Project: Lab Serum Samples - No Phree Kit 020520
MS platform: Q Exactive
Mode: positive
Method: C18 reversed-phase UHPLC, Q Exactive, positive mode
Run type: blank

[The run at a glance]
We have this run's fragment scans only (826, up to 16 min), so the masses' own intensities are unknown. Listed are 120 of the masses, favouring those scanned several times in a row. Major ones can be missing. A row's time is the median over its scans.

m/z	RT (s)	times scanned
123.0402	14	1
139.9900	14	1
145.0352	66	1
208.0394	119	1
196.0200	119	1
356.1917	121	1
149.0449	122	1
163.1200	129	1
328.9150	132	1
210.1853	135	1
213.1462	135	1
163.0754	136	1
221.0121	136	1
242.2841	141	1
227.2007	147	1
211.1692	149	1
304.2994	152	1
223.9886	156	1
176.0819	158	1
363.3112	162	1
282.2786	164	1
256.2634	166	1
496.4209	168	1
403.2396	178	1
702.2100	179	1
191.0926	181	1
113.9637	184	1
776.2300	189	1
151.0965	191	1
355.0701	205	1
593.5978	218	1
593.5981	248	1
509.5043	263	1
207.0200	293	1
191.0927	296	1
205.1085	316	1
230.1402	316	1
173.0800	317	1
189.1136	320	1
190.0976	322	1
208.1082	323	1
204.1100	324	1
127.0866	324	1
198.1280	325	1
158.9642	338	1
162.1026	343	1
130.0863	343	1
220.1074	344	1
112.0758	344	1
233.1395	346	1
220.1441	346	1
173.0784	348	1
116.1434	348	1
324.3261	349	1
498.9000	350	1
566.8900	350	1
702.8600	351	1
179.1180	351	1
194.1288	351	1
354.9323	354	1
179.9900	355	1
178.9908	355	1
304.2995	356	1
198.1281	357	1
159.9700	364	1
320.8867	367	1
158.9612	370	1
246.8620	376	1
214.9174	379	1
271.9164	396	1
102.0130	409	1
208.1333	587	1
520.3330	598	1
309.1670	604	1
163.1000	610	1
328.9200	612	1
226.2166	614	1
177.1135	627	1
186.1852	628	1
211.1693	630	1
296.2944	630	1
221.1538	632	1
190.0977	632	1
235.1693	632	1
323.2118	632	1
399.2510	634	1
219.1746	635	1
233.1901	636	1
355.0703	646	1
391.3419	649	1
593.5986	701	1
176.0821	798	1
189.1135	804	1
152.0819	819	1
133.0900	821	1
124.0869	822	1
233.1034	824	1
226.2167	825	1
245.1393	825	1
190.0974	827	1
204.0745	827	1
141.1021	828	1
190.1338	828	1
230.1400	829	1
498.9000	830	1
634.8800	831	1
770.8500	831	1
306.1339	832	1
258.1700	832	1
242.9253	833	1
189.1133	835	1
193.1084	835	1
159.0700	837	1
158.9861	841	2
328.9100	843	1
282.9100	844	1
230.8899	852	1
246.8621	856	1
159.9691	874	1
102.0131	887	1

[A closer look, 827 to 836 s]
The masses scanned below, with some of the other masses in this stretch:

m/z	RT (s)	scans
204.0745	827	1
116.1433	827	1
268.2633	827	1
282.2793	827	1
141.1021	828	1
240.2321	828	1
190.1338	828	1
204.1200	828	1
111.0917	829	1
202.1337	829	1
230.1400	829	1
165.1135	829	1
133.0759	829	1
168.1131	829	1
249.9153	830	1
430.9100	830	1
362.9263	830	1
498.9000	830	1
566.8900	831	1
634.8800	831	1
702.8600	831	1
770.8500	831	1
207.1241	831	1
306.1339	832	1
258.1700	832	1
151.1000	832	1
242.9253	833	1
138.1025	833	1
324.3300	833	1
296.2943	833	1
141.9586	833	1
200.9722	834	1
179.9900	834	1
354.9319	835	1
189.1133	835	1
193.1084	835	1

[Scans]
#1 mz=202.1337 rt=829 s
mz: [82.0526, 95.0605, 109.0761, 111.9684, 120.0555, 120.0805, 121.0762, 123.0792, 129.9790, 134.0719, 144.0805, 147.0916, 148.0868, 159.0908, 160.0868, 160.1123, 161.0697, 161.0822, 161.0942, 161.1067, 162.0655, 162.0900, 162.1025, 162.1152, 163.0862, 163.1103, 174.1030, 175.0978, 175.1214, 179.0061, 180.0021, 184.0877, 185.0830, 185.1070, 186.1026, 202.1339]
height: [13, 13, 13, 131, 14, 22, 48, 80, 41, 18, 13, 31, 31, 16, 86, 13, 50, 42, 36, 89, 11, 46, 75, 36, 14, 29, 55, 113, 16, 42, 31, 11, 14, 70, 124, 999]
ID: Tentative composition C12H16N3+.

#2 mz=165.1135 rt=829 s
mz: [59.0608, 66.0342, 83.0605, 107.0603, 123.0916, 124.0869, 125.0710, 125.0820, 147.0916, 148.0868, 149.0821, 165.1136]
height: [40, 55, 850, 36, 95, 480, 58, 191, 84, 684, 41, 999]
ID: The ion is C8H13N4+. Confidence 1.00.
Peaks: m/z 59.0608 C2H7N2+ | m/z 66.0342 C4H4N+ | m/z 83.0605 C4H7N2+ | m/z 107.0603 C6H7N2+ | m/z 123.0916 C7H11N2+ | m/z 124.0869 C6H10N3+ | m/z 125.0820 C5H9N4+ | m/z 148.0868 C8H10N3+ | m/z 149.0821 C7H9N4+ | m/z 165.1136 precursor

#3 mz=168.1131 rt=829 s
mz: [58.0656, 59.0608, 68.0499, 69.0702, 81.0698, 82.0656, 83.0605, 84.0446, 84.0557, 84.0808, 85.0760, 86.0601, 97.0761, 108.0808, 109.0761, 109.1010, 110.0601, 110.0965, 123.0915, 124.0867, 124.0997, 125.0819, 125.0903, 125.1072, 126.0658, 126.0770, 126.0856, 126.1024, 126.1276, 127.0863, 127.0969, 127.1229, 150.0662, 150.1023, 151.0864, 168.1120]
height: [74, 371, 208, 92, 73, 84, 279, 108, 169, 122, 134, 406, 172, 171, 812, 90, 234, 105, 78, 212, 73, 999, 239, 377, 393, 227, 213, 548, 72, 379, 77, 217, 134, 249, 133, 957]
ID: Precursor loses H2O to 150.1023, C2H2O to 126.1024, C3H6 to 126.0658, HNCO to 125.1072.

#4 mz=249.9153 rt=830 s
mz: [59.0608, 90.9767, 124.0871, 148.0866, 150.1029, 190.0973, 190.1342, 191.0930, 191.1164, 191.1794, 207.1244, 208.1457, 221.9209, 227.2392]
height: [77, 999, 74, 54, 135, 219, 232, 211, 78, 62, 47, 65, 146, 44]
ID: Precursor loses CO to 221.9209.

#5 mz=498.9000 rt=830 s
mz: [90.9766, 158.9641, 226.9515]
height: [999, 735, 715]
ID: Likely salt cluster ion. Confidence 0.96.

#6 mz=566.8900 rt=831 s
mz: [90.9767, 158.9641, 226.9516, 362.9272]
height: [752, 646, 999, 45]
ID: Likely salt cluster ion. Confidence 0.80.

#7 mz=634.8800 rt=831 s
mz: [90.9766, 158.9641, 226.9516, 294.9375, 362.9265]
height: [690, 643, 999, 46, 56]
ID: Likely salt cluster ion. Confidence 0.80.

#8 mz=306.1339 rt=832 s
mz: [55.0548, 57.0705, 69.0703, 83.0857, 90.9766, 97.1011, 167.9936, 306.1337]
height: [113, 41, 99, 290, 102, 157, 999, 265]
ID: Tentative composition C17H24NS2+. Confidence 0.51.
Peaks: m/z 55.0548 C4H7+ | m/z 57.0705 C4H9+ | m/z 69.0703 C5H9+ | m/z 83.0857 C6H11+ | m/z 97.1011 C7H13+ | m/z 167.9936 C7H6NS2+ | m/z 306.1337 precursor

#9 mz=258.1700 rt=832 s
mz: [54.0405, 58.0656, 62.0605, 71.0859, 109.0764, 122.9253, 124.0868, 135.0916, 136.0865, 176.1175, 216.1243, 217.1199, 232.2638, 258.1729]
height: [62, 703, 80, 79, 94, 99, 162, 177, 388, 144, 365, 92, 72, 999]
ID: Precursor loses C3H6 to 216.1243.

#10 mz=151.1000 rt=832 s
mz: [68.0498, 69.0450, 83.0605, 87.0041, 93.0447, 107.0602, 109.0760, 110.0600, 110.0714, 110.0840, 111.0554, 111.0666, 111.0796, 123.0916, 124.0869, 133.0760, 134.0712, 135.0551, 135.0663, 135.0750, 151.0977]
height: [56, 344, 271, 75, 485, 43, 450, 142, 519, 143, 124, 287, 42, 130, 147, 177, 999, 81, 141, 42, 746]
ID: The ion is C7H11N4+. Confidence 0.92.
Peaks: m/z 68.0498 C4H6N+ | m/z 69.0450 C3H5N2+ | m/z 83.0605 C4H7N2+ | m/z 93.0447 C5H5N2+ | m/z 107.0602 C6H7N2+ | m/z 109.0760 C6H9N2+ | m/z 110.0600 C4H6N4+• | m/z 110.0714 C5H8N3+ | m/z 111.0666 C4H7N4+ | m/z 124.0869 C6H10N3+ | m/z 134.0712 C7H8N3+ | m/z 135.0663 C6H7N4+ | m/z 151.0977 precursor

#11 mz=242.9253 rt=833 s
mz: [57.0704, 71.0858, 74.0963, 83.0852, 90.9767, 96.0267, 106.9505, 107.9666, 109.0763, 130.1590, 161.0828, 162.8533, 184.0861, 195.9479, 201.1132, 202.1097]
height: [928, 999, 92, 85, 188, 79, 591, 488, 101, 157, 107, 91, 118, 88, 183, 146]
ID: Not annotated.

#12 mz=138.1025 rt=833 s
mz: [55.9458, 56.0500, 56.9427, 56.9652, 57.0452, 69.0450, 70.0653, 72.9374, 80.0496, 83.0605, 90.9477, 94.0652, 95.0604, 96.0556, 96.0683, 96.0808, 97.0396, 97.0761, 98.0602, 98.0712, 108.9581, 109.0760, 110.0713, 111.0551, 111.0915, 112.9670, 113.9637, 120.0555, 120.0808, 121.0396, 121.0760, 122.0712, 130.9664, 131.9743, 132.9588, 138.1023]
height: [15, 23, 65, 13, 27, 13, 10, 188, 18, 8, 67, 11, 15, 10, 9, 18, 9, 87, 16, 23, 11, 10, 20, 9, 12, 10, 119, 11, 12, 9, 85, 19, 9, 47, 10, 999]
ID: The ion is C7H12N3+.

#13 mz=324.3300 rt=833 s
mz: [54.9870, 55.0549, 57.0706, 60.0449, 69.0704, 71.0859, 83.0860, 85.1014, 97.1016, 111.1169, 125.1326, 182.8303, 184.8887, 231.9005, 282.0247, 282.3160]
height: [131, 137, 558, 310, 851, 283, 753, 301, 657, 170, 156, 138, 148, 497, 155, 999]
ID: Unknown.

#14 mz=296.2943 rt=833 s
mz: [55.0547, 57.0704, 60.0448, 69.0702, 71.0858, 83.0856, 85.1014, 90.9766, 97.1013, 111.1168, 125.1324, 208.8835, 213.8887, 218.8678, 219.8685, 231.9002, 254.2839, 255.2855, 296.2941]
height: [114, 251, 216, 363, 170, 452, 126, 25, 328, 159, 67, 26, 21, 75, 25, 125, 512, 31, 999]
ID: Precursor loses C2H2O to 254.2839.

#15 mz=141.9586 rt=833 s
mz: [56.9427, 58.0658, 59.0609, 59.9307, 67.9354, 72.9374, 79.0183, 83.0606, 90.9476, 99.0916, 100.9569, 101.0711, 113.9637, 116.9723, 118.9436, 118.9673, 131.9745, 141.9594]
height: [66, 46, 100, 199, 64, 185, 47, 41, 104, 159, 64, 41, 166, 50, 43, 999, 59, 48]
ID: Likely inorganic or metal-containing ion. Confidence 0.80.

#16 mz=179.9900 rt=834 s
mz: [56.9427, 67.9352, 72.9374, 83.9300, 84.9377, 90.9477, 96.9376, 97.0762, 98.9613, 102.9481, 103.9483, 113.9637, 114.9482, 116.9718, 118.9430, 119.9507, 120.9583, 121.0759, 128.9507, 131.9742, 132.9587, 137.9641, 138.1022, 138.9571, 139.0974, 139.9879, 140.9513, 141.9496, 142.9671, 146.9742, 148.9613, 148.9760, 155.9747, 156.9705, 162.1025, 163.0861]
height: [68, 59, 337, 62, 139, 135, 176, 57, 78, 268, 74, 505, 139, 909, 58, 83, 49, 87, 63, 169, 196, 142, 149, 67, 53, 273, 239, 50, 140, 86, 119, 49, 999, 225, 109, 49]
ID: Likely inorganic or metal-containing ion. Confidence 0.80.

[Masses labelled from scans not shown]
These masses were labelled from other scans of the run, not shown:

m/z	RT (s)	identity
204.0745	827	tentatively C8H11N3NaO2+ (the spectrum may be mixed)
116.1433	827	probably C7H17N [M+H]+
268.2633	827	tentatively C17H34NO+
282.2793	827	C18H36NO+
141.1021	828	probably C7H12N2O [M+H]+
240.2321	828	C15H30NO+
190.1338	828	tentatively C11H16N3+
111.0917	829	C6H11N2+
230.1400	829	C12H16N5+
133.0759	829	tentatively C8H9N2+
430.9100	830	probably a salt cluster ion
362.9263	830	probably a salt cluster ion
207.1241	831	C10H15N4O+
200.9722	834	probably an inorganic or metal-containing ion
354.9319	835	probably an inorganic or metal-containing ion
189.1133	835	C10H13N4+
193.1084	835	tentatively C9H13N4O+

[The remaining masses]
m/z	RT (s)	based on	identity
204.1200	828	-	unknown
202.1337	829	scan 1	tentatively C12H16N3+
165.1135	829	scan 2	C8H13N4+
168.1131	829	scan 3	unknown
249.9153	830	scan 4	unknown
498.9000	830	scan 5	probably a salt cluster ion
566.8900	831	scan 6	probably a salt cluster ion
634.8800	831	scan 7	probably a salt cluster ion
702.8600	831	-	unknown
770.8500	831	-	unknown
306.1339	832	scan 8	tentatively C17H24NS2+
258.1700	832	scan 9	unknown
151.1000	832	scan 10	C7H11N4+
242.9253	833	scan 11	unknown
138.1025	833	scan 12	probably C7H12N3+
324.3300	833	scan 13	unknown
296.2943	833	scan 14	unknown
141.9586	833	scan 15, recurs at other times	probably an inorganic or metal-containing ion (perhaps background, or a peak's tail)
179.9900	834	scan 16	probably an inorganic or metal-containing ion